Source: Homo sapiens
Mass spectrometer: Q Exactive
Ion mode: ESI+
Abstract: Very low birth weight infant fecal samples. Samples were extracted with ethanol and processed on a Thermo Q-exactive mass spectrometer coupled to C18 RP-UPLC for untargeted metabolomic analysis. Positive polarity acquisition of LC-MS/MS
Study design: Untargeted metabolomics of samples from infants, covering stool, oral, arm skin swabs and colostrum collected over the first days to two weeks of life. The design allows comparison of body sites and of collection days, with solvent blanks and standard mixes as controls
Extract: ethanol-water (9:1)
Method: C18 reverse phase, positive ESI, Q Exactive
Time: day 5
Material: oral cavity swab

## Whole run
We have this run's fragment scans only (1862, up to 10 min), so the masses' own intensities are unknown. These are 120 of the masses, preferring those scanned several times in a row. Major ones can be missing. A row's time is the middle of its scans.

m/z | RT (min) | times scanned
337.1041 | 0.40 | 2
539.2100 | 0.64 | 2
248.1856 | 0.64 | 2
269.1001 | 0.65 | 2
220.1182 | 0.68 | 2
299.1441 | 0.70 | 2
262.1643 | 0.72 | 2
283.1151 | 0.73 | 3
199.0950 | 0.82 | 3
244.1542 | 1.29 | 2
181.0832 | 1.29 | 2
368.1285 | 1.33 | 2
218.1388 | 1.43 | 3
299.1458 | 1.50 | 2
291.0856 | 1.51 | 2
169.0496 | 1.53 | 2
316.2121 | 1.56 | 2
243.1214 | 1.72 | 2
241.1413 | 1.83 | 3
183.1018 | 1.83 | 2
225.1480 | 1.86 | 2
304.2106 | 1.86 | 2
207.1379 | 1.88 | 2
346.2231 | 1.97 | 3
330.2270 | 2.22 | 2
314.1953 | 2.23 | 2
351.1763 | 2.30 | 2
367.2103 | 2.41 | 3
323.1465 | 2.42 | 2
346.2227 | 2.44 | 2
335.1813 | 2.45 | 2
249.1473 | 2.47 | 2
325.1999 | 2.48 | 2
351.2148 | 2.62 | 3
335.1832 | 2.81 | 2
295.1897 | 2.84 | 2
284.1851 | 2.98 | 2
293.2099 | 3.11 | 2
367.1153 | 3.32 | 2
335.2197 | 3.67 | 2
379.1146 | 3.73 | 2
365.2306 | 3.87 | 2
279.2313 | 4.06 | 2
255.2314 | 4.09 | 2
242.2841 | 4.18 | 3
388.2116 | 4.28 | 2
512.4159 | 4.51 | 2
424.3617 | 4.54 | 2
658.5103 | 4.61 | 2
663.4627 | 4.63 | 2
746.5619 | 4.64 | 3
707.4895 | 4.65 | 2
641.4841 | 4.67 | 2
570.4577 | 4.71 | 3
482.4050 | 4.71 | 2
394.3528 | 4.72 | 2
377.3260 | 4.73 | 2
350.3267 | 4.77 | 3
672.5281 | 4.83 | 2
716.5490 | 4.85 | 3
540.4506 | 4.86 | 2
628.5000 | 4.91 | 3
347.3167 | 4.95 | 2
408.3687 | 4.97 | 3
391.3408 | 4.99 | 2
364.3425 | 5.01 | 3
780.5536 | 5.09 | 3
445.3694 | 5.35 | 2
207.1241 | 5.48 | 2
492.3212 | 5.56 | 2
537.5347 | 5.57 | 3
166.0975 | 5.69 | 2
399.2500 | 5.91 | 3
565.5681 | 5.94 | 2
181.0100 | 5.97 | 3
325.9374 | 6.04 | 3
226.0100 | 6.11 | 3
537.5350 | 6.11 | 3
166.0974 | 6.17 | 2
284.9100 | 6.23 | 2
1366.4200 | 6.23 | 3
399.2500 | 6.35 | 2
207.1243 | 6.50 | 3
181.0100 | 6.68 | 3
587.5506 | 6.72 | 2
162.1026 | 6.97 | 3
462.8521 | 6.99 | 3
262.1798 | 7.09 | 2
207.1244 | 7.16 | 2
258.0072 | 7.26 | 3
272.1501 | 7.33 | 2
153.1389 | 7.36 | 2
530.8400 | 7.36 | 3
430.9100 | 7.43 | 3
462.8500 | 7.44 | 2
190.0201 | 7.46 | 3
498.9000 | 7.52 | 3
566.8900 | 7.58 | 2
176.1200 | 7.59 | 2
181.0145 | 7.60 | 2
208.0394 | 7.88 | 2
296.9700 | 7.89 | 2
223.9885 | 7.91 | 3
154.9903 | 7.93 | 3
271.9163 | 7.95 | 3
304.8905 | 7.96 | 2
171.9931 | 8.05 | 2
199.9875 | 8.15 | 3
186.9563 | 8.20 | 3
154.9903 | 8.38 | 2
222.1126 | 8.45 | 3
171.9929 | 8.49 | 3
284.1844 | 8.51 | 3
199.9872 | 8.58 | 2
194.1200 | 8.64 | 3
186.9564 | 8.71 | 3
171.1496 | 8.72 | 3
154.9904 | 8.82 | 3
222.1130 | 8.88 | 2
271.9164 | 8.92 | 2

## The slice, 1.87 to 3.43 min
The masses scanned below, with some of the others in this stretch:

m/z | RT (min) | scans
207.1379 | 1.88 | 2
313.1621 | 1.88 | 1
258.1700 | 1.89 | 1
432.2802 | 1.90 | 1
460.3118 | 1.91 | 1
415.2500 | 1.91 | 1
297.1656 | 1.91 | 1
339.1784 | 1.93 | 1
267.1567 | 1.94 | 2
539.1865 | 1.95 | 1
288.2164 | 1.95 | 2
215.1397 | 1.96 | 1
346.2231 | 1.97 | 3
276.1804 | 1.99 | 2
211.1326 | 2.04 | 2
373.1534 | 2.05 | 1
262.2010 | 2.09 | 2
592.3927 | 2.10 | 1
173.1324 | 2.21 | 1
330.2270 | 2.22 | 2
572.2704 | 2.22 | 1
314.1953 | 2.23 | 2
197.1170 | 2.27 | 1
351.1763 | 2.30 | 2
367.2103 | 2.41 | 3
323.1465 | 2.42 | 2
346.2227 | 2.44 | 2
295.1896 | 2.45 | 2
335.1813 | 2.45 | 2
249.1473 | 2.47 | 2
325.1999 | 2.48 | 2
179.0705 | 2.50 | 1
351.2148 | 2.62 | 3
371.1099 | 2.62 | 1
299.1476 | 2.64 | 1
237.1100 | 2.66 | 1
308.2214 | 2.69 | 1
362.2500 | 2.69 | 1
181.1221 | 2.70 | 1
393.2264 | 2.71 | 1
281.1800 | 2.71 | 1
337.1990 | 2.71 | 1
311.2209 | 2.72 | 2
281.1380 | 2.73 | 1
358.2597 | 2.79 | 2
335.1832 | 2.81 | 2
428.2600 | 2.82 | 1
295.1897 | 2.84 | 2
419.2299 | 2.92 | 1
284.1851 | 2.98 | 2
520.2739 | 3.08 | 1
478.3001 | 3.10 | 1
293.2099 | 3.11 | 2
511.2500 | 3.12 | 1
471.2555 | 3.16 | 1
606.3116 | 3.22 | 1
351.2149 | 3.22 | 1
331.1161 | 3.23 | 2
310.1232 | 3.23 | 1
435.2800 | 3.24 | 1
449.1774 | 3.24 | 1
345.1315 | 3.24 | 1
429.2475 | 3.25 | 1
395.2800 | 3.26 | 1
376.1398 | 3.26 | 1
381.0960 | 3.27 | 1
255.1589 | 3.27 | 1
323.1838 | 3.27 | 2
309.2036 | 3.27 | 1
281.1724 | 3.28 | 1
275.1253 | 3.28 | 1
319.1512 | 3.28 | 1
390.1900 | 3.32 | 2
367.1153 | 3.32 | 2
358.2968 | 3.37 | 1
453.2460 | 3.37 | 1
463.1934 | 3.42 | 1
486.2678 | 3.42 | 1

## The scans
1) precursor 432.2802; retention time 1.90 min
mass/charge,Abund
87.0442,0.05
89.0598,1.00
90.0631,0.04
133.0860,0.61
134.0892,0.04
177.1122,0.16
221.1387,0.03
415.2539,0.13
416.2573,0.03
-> [M+NH4]+ of C18H38O10, probably Nonaethylene glycol, OCCOCCOCCOCCOCCOCCOCCOCCOCCO. Likely class: Organooxygen compounds.
Ranked candidates for C18H38O10 [M+NH4]+: Nonaethylene glycol, OCCOCCOCCOCCOCCOCCOCCOCCOCCO 88%; not listed 12%
Assigned peaks: 415.2539 C18H39O10+ (loss of NH3); 177.1122 C8H17O4+; 133.0860 C6H13O3+; 89.0598 C4H9O2+; 87.0442 C4H7O2+

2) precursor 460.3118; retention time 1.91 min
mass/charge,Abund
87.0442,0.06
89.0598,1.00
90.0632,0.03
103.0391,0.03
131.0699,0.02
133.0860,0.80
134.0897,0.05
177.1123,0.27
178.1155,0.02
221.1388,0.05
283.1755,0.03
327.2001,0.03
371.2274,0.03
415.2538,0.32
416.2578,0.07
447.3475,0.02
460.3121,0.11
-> Tentatively PEG-10EO, CCOCCOCCOCCOCCOCCOCCOCCOCCOCCO (C20H42O10, [M+NH4]+). Likely class: Organooxygen compounds.
Ranked candidates for C20H42O10 [M+NH4]+: PEG-10EO, CCOCCOCCOCCOCCOCCOCCOCCOCCOCCO 55%; not listed 45%
Assigned peaks: 460.3121 C20H46NO10+ precursor; 415.2538 C18H39O10+ (loss of C2H7N); 221.1388 C10H21O5+; 177.1123 C8H17O4+; 133.0860 C6H13O3+; 89.0598 C4H9O2+; 87.0442 C4H7O2+

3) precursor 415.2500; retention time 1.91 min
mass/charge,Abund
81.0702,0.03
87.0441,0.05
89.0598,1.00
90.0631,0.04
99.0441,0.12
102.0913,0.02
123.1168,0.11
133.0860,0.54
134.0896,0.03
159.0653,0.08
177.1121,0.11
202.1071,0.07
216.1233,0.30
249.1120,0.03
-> [M+H]+ of C18H38O10, probably Nonaethylene glycol, OCCOCCOCCOCCOCCOCCOCCOCCOCCO. Likely class: Organooxygen compounds.
Ranked candidates for C18H38O10 [M+H]+: Nonaethylene glycol, OCCOCCOCCOCCOCCOCCOCCOCCOCCO 86%; not listed 14%
Assigned peaks: 177.1121 C8H17O4+; 159.0653 C7H11O4+; 133.0860 C6H13O3+; 123.1168 C9H15+; 99.0441 C5H7O2+; 89.0598 C4H9O2+; 87.0441 C4H7O2+

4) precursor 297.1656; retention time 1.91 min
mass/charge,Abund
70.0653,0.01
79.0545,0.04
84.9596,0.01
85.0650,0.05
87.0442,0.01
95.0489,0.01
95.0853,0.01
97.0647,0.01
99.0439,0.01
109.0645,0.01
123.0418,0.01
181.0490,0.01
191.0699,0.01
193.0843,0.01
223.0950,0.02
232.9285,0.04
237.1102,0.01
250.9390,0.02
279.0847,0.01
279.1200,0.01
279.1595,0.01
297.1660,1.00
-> Low-mass fragments fit 95.0853 C7H11+, 87.0442 C4H7O2+, 79.0545 C6H7+, 70.0653 C4H8N+. Commonly read as 70.0653 (proline immonium), though other structures fit.

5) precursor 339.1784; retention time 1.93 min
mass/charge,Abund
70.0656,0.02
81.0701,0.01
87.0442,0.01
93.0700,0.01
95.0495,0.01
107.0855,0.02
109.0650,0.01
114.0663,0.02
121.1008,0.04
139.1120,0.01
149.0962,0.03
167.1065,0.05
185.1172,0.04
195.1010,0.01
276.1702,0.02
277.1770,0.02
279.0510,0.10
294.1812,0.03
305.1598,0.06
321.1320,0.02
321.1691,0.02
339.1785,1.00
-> Mass differences fit H2O to 321.1691. Low-mass fragments fit 121.1008 C9H13+, 107.0855 C8H11+, 93.0700 C7H9+, 87.0442 C4H7O2+, 81.0701 C6H9+, 70.0656 C4H8N+. Commonly read as 70.0656 (proline immonium), though other structures fit.

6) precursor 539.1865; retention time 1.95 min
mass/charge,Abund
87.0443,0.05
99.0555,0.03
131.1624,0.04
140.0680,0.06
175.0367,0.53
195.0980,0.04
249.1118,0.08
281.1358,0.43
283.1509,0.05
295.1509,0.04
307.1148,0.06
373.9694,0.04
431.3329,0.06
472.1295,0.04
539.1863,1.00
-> Ion formula probably C27H32NaO10+. Another ion of the same compound would help confirm this.
Assigned peaks: 539.1863 C27H32NaO10+ precursor; 307.1148 C14H20NaO6+; 295.1509 C14H24NaO5+; 283.1509 C13H24NaO5+; 281.1358 C13H22NaO5+; 195.0980 C9H16NaO3+; 175.0367 C8H8NaO3+; 87.0443 C4H7O2+

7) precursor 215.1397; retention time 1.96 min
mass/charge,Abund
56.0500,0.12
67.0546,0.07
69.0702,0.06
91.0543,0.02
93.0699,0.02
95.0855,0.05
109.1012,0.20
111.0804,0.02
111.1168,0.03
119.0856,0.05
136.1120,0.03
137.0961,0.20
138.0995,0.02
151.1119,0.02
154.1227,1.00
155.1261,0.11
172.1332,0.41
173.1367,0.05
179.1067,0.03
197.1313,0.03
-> [M+H]+ of C10H18N2O3, probably Dethiobiotin, CC1NC(=O)NC1CCCCCC(=O)O.
Ranked candidates for C10H18N2O3 [M+H]+: Dethiobiotin, CC1NC(=O)NC1CCCCCC(=O)O 78%; not listed 22%
Assigned peaks: 172.1332 C9H18NO2+ (loss of HNCO); 154.1227 C9H16NO+ (loss of CH3NO2); 137.0961 C9H13O+ (loss of CH6N2O2); 119.0856 C9H11+; 109.1012 C8H13+ (loss of C2H6N2O3); 95.0855 C7H11+ (loss of C3H8N2O3); 69.0702 C5H9+ (loss of C5H10N2O3); 67.0546 C5H7+ (loss of C5H12N2O3); 56.0500 C3H6N+ (loss of C7H13NO3)

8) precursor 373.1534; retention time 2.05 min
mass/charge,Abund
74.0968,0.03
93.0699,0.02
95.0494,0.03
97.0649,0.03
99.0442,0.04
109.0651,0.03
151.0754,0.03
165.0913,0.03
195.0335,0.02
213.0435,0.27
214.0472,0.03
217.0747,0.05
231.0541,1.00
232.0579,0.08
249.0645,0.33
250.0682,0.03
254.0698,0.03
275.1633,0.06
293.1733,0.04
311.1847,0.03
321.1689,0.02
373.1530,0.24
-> Reads as metal adduct ion.

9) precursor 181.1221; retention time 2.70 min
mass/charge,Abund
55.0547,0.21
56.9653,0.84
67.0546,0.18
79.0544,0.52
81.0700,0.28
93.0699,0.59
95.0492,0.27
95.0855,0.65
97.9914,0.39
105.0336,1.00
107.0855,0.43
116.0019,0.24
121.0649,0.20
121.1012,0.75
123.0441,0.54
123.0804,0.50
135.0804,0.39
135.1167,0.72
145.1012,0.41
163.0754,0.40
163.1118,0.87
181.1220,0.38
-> Composition C11H17O2+; not identified further.
Assigned peaks: 181.1220 C11H17O2+ precursor; 163.1118 C11H15O+ (loss of H2O); 145.1012 C11H13+ (loss of 2 H2O); 135.1167 C10H15+ (loss of CH2O2); 135.0804 C9H11O+ (loss of C2H6O); 123.0804 C8H11O+ (loss of C3H6O); 123.0441 C7H7O2+ (loss of C4H10); 121.1012 C9H13+ (loss of C2H4O2); 121.0649 C8H9O+ (loss of C3H8O); 107.0855 C8H11+ (loss of C3H6O2); 95.0855 C7H11+ (loss of C4H6O2); 95.0492 C6H7O+ (loss of C5H10O); 93.0699 C7H9+ (loss of C4H8O2); 81.0700 C6H9+ (loss of C5H8O2); 79.0544 C6H7+ (loss of C5H10O2); 67.0546 C5H7+ (loss of C6H10O2); 55.0547 C4H7+ (loss of C7H10O2)

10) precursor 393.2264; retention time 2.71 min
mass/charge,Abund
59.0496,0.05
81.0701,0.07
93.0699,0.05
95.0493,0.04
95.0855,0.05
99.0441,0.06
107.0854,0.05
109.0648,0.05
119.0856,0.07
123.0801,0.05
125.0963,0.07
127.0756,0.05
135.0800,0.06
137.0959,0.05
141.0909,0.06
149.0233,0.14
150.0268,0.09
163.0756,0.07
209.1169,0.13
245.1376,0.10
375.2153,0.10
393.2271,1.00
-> Composition C22H33O6+; not identified further.
Assigned peaks: 393.2271 C22H33O6+ precursor; 375.2153 C22H31O5+ (loss of H2O); 245.1376 C12H21O5+ (loss of C10H12O); 209.1169 C12H17O3+ (loss of C10H16O3); 163.0756 C10H11O2+; 149.0233 C8H5O3+; 141.0909 C8H13O2+; 137.0959 C9H13O+; 135.0800 C9H11O+; 127.0756 C7H11O2+; 125.0963 C8H13O+; 123.0801 C8H11O+; 119.0856 C9H11+; 109.0648 C7H9O+; 107.0854 C8H11+; 99.0441 C5H7O2+; 95.0855 C7H11+; 95.0493 C6H7O+; 93.0699 C7H9+; 81.0701 C6H9+; 59.0496 C3H7O+

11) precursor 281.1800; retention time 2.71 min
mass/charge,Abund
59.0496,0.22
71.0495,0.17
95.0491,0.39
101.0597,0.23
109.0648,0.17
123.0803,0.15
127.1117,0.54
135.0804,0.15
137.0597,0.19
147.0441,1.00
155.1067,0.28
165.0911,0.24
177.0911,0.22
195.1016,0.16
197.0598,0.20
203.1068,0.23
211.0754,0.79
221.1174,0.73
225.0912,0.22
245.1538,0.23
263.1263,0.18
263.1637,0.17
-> Low-mass fragments fit 59.0496 C3H7O+.

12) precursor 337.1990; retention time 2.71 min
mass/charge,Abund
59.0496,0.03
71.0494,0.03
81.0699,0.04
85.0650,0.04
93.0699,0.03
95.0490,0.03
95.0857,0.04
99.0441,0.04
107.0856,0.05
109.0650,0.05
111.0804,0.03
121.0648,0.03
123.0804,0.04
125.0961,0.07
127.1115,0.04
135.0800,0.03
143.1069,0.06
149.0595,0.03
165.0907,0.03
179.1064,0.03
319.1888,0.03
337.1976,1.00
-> Mass differences fit H2O to 319.1888. Candidate ion formulas, none certain: C19H29O5+, score 0.81. Under C19H29O5+: assigned product ions: 319.1888 C19H27O4+, 179.1064 C11H15O2+, 165.0907 C10H13O2+, 149.0595 C9H9O2+, 143.1069 C8H15O2+, 135.0800 C9H11O+, 127.1115 C8H15O+, 125.0961 C8H13O+, 123.0804 C8H11O+, 121.0648 C8H9O+, 111.0804 C7H11O+, 109.0650 C7H9O+, 107.0856 C8H11+, 99.0441 C5H7O2+, 95.0857 C7H11+, 95.0490 C6H7O+, 93.0699 C7H9+, 85.0650 C5H9O+, 81.0699 C6H9+, 71.0494 C4H7O+, 59.0496 C3H7O+.

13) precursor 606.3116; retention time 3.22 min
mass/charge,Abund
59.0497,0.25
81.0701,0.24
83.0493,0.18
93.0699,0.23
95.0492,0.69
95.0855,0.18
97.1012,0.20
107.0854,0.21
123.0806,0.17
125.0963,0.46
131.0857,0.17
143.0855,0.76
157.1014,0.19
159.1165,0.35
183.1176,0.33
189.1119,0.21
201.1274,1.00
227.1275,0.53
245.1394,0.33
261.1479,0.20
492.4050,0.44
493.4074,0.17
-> Low-mass fragments fit 157.1014 C12H13+, 143.0855 C11H11+, 131.0857 C10H11+, 107.0854 C8H11+, 97.1012 C7H13+, 95.0855 C7H11+, 93.0699 C7H9+, 81.0701 C6H9+, 59.0497 C3H7O+. Candidate ion formulas, none certain: C28H48NO13+, score 0.29.

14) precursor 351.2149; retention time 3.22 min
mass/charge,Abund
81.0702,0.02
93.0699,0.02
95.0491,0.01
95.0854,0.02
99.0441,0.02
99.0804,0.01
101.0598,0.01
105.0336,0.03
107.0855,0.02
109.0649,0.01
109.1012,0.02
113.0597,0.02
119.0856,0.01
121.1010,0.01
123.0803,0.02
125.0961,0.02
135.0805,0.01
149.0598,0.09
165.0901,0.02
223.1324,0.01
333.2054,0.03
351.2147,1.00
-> Composition C20H31O5+; not identified further. A better scan would help confirm this.
Assigned peaks: 351.2147 C20H31O5+ precursor; 333.2054 C20H29O4+ (loss of H2O); 223.1324 C13H19O3+ (loss of C7H12O2); 165.0901 C10H13O2+ (loss of C10H18O3); 149.0598 C9H9O2+; 135.0805 C9H11O+; 125.0961 C8H13O+; 123.0803 C8H11O+; 121.1010 C9H13+; 119.0856 C9H11+; 113.0597 C6H9O2+; 109.1012 C8H13+; 109.0649 C7H9O+; 107.0855 C8H11+; 105.0336 C7H5O+; 101.0598 C5H9O2+; 99.0804 C6H11O+; 99.0441 C5H7O2+; 95.0854 C7H11+; 95.0491 C6H7O+; 93.0699 C7H9+; 81.0702 C6H9+

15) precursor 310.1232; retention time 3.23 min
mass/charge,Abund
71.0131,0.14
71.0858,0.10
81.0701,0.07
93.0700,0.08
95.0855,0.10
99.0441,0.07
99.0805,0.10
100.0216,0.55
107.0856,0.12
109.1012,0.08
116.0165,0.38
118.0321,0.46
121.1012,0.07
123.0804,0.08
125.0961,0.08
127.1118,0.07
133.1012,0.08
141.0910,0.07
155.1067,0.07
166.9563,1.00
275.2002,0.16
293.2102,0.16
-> Ion C12H25NO4PS+, likely [M+H]+ of C12H24NO4PS; structure open. A better scan would help confirm this.
Assigned peaks: 166.9563 C3H4O4PS+ (loss of C9H21N); 133.1012 C10H13+; 127.1118 C8H15O+ (loss of C4H10NO3PS); 125.0961 C8H13O+ (loss of C4H12NO3PS); 123.0804 C8H11O+; 121.1012 C9H13+; 118.0321 C4H8NOS+ (loss of C8H17O3P); 116.0165 C4H6NOS+ (loss of C8H19O3P); 109.1012 C8H13+; 107.0856 C8H11+; 100.0216 C4H6NS+; 99.0805 C6H11O+; 95.0855 C7H11+; 93.0700 C7H9+; 81.0701 C6H9+; 71.0858 C5H11+

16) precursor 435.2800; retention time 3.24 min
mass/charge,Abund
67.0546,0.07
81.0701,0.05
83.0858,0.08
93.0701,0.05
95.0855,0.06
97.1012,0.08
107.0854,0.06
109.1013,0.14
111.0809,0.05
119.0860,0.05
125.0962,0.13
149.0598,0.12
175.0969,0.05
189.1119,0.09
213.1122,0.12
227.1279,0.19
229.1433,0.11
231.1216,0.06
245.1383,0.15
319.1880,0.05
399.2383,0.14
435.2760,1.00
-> Low-mass fragments fit 119.0860 C9H11+, 109.1013 C8H13+, 107.0854 C8H11+, 97.1012 C7H13+, 95.0855 C7H11+, 93.0701 C7H9+, 83.0858 C6H11+, 81.0701 C6H9+, 67.0546 C5H7+.

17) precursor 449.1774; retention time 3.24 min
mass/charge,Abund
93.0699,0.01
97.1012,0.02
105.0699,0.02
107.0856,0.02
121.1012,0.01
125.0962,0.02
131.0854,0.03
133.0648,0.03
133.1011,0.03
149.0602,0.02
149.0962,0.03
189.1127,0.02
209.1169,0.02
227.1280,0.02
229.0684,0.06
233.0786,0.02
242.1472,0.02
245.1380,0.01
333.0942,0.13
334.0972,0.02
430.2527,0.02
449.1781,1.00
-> Ion formula probably C21H30NaO9+. Another ion of the same compound would help confirm this.
Assigned peaks: 449.1781 C21H30NaO9+ precursor; 333.0942 C15H18NaO7+ (loss of C6H12O2); 233.0786 C11H14NaO4+; 229.0684 C8H14NaO6+; 227.1280 C12H19O4+; 209.1169 C12H17O3+; 189.1127 C9H17O4+; 149.0962 C10H13O+; 149.0602 C9H9O2+; 133.1011 C10H13+; 133.0648 C9H9O+; 131.0854 C10H11+; 125.0962 C8H13O+; 121.1012 C9H13+; 107.0856 C8H11+; 105.0699 C8H9+; 97.1012 C7H13+; 93.0699 C7H9+

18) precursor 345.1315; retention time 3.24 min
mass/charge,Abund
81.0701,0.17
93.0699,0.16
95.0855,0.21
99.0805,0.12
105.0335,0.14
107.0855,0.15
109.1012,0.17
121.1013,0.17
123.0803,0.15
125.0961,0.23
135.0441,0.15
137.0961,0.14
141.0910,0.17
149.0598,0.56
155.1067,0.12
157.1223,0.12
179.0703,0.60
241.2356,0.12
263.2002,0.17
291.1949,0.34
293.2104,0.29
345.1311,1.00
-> Ion formula probably C17H22NaO6+. Another ion of the same compound would help confirm this.
Assigned peaks: 345.1311 C17H22NaO6+ precursor; 179.0703 C10H11O3+ (loss of C7H11NaO3); 157.1223 C9H17O2+ (loss of C8H5NaO4); 155.1067 C9H15O2+ (loss of C8H7NaO4); 149.0598 C9H9O2+ (loss of C8H13NaO4); 141.0910 C8H13O2+; 137.0961 C9H13O+; 135.0441 C8H7O2+; 125.0961 C8H13O+; 123.0803 C8H11O+; 121.1013 C9H13+; 109.1012 C8H13+; 107.0855 C8H11+; 105.0335 C7H5O+; 99.0805 C6H11O+; 95.0855 C7H11+; 93.0699 C7H9+; 81.0701 C6H9+

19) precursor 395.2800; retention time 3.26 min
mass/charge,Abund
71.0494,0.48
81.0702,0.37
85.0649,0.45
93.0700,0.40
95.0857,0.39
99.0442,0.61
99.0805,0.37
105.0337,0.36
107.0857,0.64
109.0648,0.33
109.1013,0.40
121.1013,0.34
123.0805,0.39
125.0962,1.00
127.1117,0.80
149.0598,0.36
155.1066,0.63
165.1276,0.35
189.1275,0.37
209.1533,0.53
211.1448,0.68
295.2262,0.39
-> Ion formula probably C23H39O5+. The call may need more than this one scan.
Assigned peaks: 295.2262 C18H31O3+ (loss of C5H8O2); 209.1533 C13H21O2+ (loss of C10H18O3); 189.1275 C13H17O+; 165.1276 C11H17O+; 155.1066 C9H15O2+; 149.0598 C9H9O2+; 127.1117 C8H15O+; 125.0962 C8H13O+; 123.0805 C8H11O+; 121.1013 C9H13+; 109.1013 C8H13+; 109.0648 C7H9O+; 107.0857 C8H11+; 105.0337 C7H5O+; 99.0805 C6H11O+; 99.0442 C5H7O2+; 95.0857 C7H11+; 93.0700 C7H9+; 85.0649 C5H9O+; 81.0702 C6H9+; 71.0494 C4H7O+

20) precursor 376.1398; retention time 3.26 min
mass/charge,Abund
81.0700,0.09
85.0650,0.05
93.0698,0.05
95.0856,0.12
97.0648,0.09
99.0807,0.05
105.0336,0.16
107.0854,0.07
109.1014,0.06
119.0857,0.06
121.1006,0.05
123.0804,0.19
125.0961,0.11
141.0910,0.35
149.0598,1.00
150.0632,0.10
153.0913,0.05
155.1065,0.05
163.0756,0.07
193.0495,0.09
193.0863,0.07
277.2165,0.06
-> Ion C19H22NO7+, likely [M+NH4]+ of C19H18O7; structure open.
Assigned peaks: 193.0863 C11H13O3+ (loss of C8H9NO4); 193.0495 C10H9O4+ (loss of C9H13NO3); 163.0756 C10H11O2+; 155.1065 C9H15O2+; 153.0913 C9H13O2+; 149.0598 C9H9O2+; 141.0910 C8H13O2+; 125.0961 C8H13O+; 123.0804 C8H11O+; 121.1006 C9H13+; 119.0857 C9H11+; 109.1014 C8H13+; 107.0854 C8H11+; 105.0336 C7H5O+; 99.0807 C6H11O+; 97.0648 C6H9O+; 95.0856 C7H11+; 93.0698 C7H9+; 85.0650 C5H9O+; 81.0700 C6H9+

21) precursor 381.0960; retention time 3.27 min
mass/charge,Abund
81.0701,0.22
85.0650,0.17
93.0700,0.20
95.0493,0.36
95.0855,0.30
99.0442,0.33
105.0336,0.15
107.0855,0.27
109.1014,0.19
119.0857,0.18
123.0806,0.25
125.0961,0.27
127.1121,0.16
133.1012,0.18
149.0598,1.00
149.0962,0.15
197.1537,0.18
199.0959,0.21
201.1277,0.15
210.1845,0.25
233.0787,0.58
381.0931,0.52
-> Elutes with scan 20, and the two masses fit one molecule, C19H18O7, as [M+NH4]+ there and [M+Na]+ here. So this ion is probably C19H18NaO7+.
Assigned peaks: 381.0931 C19H18NaO7+ precursor; 233.0787 C11H14NaO4+ (loss of C8H4O3); 149.0962 C10H13O+; 149.0598 C9H9O2+; 133.1012 C10H13+; 125.0961 C8H13O+; 123.0806 C8H11O+; 119.0857 C9H11+; 109.1014 C8H13+; 107.0855 C8H11+; 105.0336 C7H5O+; 99.0442 C5H7O2+; 95.0855 C7H11+; 95.0493 C6H7O+; 93.0700 C7H9+; 85.0650 C5H9O+; 81.0701 C6H9+

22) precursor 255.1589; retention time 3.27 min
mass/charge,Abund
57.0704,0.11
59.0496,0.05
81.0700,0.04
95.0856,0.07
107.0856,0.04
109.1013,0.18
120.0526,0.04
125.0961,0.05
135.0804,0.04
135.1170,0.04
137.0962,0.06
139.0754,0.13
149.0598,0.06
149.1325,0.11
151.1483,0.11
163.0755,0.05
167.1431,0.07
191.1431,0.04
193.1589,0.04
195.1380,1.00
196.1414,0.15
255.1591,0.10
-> Ion C14H23O4+, likely [M+H]+ of C14H22O4; structure open.
Assigned peaks: 255.1591 C14H23O4+ precursor; 195.1380 C12H19O2+ (loss of C2H4O2); 167.1431 C11H19O+ (loss of C3H4O3); 151.1483 C11H19+ (loss of C3H4O4); 149.1325 C11H17+ (loss of C3H6O4); 139.0754 C8H11O2+ (loss of C6H12O2); 137.0962 C9H13O+ (loss of C5H10O3); 135.0804 C9H11O+ (loss of C5H12O3); 125.0961 C8H13O+ (loss of C6H10O3); 109.1013 C8H13+ (loss of C6H10O4); 95.0856 C7H11+ (loss of C7H12O4); 59.0496 C3H7O+ (loss of C11H16O3); 57.0704 C4H9+ (loss of C10H14O4)

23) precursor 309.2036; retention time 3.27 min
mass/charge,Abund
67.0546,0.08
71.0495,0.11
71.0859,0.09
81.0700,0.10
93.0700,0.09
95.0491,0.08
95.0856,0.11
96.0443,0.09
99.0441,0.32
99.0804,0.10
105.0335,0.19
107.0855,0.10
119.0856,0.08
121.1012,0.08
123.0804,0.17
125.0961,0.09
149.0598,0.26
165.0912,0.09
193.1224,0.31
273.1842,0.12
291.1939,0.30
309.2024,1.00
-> Mass differences fit H2O to 291.1939, 2 H2O to 273.1842. Candidate ion formulas, none certain: C18H29O4+, score 0.68; C16H30NaO4+, score 0.10. Under C18H29O4+: assigned ions: 291.1939 C18H27O3+, 273.1842 C18H25O2+, 193.1224 C12H17O2+, 165.0912 C10H13O2+, 149.0598 C9H9O2+, 125.0961 C8H13O+, 123.0804 C8H11O+, 121.1012 C9H13+, 119.0856 C9H11+, 107.0855 C8H11+, 105.0335 C7H5O+, 99.0804 C6H11O+, 99.0441 C5H7O2+, 95.0856 C7H11+, 95.0491 C6H7O+, 93.0700 C7H9+, 81.0700 C6H9+, 71.0859 C5H11+, 71.0495 C4H7O+, 67.0546 C5H7+.

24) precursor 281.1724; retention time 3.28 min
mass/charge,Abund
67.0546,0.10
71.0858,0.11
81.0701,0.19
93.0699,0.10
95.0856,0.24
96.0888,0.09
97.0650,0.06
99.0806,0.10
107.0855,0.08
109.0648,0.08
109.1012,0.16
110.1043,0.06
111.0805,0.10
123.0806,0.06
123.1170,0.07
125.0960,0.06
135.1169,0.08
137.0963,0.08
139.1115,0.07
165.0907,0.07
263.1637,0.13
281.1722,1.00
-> Candidate ion formulas, none certain: C16H25O4+, score 0.79. Under C16H25O4+: fragments: 263.1637 C16H23O3+, 165.0907 C10H13O2+, 139.1115 C9H15O+, 137.0963 C9H13O+, 135.1169 C10H15+, 125.0960 C8H13O+, 123.1170 C9H15+, 123.0806 C8H11O+, 111.0805 C7H11O+, 109.1012 C8H13+, 109.0648 C7H9O+, 107.0855 C8H11+, 99.0806 C6H11O+, 97.0650 C6H9O+, 95.0856 C7H11+, 93.0699 C7H9+, 81.0701 C6H9+, 71.0858 C5H11+, 67.0546 C5H7+.

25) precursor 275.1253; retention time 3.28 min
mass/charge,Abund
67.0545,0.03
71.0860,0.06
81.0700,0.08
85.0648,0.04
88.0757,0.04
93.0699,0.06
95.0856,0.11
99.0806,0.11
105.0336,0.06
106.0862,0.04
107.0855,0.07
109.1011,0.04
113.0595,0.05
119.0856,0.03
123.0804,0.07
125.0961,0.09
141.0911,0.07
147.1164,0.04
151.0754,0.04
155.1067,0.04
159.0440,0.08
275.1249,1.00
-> Ion C14H20NaO4+, likely [M+Na]+ of C14H20O4; structure open.
Assigned peaks: 275.1249 C14H20NaO4+ precursor; 155.1067 C9H15O2+ (loss of C5H5NaO2); 151.0754 C9H11O2+ (loss of C5H9NaO2); 147.1164 C11H15+ (loss of C3H5NaO4); 141.0911 C8H13O2+ (loss of C6H7NaO2); 125.0961 C8H13O+ (loss of C6H7NaO3); 123.0804 C8H11O+ (loss of C6H9NaO3); 119.0856 C9H11+ (loss of C5H9NaO4); 113.0595 C6H9O2+ (loss of C8H11NaO2); 109.1011 C8H13+ (loss of C6H7NaO4); 107.0855 C8H11+ (loss of C6H9NaO4); 105.0336 C7H5O+ (loss of C7H15NaO3); 99.0806 C6H11O+ (loss of C8H9NaO3); 95.0856 C7H11+ (loss of C7H9NaO4); 93.0699 C7H9+ (loss of C7H11NaO4); 85.0648 C5H9O+ (loss of C9H11NaO3); 81.0700 C6H9+ (loss of C8H11NaO4); 71.0860 C5H11+; 67.0545 C5H7+

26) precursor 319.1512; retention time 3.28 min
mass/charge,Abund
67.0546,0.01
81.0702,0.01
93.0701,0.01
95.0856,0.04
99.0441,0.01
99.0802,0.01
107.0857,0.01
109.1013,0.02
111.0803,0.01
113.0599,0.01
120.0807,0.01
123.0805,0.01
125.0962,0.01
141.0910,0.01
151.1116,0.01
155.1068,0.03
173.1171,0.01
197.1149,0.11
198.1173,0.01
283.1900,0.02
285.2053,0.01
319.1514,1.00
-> Ion C16H24NaO5+, likely [M+Na]+ of C16H24O5; structure open. A better scan would help confirm this.
Assigned peaks: 319.1514 C16H24NaO5+ precursor; 197.1149 C9H18NaO3+ (loss of C7H6O2); 173.1171 C9H17O3+ (loss of C7H7NaO2); 155.1068 C9H15O2+ (loss of C7H9NaO3); 151.1116 C10H15O+ (loss of C6H9NaO4); 141.0910 C8H13O2+ (loss of C8H11NaO3); 125.0962 C8H13O+ (loss of C8H11NaO4); 123.0805 C8H11O+ (loss of C8H13NaO4); 113.0599 C6H9O2+; 111.0803 C7H11O+; 109.1013 C8H13+; 107.0857 C8H11+; 99.0802 C6H11O+; 99.0441 C5H7O2+; 95.0856 C7H11+; 93.0701 C7H9+; 81.0702 C6H9+; 67.0546 C5H7+

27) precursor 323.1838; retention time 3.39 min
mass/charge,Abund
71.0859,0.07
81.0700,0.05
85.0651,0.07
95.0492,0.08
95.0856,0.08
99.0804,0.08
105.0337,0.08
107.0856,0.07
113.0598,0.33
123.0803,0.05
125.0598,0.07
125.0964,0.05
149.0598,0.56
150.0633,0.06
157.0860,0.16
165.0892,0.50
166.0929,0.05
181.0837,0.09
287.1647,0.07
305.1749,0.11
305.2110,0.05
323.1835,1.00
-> Ion formula probably C18H27O5+. A better scan would help confirm this.
Assigned peaks: 323.1835 C18H27O5+ precursor; 305.1749 C18H25O4+ (loss of H2O); 287.1647 C18H23O3+ (loss of 2 H2O); 157.0860 C8H13O3+ (loss of C10H14O2); 149.0598 C9H9O2+ (loss of C9H18O3); 125.0964 C8H13O+ (loss of C10H14O4); 125.0598 C7H9O2+ (loss of C11H18O3); 123.0803 C8H11O+; 113.0598 C6H9O2+; 107.0856 C8H11+; 105.0337 C7H5O+; 99.0804 C6H11O+; 95.0856 C7H11+; 95.0492 C6H7O+; 85.0651 C5H9O+; 81.0700 C6H9+; 71.0859 C5H11+

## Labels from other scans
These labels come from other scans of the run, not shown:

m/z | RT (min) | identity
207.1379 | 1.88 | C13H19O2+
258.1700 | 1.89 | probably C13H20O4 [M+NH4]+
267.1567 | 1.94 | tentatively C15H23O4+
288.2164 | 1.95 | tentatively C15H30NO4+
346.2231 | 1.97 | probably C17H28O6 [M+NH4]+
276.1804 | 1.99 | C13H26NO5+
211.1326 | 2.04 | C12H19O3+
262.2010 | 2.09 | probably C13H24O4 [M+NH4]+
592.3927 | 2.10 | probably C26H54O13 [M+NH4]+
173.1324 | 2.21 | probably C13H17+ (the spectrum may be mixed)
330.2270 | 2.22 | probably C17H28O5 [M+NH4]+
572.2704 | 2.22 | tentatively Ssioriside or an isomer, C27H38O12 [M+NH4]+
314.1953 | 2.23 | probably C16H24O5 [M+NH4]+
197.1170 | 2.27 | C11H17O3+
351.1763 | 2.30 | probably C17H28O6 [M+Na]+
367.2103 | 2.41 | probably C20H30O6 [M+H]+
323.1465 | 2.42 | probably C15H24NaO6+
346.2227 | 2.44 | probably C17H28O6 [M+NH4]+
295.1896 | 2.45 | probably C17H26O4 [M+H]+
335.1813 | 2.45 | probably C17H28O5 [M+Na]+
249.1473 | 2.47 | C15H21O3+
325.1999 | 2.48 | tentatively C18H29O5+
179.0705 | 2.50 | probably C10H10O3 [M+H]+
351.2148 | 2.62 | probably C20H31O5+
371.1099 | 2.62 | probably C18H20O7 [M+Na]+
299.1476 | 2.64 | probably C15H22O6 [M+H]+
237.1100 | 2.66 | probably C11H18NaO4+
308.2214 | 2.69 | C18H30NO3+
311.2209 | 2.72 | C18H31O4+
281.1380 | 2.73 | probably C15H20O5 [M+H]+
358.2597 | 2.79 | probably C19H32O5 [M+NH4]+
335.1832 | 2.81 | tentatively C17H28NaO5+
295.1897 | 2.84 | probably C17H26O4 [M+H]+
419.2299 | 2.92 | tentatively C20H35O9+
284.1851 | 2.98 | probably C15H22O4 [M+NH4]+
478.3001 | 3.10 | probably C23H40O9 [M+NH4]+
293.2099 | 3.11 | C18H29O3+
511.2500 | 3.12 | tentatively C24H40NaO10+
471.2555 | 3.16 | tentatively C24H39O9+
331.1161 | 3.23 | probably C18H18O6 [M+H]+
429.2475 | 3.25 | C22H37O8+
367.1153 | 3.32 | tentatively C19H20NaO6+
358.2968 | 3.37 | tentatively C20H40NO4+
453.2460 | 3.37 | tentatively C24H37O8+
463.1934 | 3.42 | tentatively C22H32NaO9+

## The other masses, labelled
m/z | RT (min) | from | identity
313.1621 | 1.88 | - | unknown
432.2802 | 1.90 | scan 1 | likely Nonaethylene glycol, C18H38O10 [M+NH4]+, usually a lab contaminant
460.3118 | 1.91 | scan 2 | tentatively PEG-10EO, C20H42O10 [M+NH4]+, usually a lab contaminant
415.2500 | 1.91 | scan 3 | likely Nonaethylene glycol, C18H38O10 [M+H]+, usually a lab contaminant
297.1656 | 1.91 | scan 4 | unknown
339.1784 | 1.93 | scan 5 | unknown
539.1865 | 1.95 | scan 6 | tentatively C27H32NaO10+
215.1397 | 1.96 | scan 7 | likely Dethiobiotin, C10H18N2O3 [M+H]+
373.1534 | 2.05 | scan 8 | probably a metal adduct ion
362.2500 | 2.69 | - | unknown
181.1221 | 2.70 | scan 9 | C11H17O2+
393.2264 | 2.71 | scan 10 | C22H33O6+
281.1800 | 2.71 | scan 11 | unknown
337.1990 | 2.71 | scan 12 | unknown
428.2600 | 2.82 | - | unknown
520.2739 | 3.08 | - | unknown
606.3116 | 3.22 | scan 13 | unknown
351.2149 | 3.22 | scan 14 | probably C20H31O5+
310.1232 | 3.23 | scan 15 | probably C12H24NO4PS [M+H]+
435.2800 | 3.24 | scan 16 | unknown
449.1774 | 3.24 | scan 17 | tentatively C21H30NaO9+
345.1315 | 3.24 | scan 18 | tentatively C17H22NaO6+
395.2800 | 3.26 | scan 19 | tentatively C23H39O5+
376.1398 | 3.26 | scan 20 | probably C19H18O7 [M+NH4]+
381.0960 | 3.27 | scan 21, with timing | probably [M+Na]+ of the molecule that gives 376.1398 (C19H18O7)
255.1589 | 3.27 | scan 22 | probably C14H22O4 [M+H]+
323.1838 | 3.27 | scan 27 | tentatively C18H27O5+
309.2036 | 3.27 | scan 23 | unknown
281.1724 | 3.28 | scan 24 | unknown
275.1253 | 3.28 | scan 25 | probably C14H20O4 [M+Na]+
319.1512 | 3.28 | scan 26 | probably C16H24O5 [M+Na]+
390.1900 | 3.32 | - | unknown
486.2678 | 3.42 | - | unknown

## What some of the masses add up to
- At 3.26 min, 2 masses probably come from one molecule, C19H18O7: 376.1398 [M+NH4]+ and 381.0960 [M+Na]+.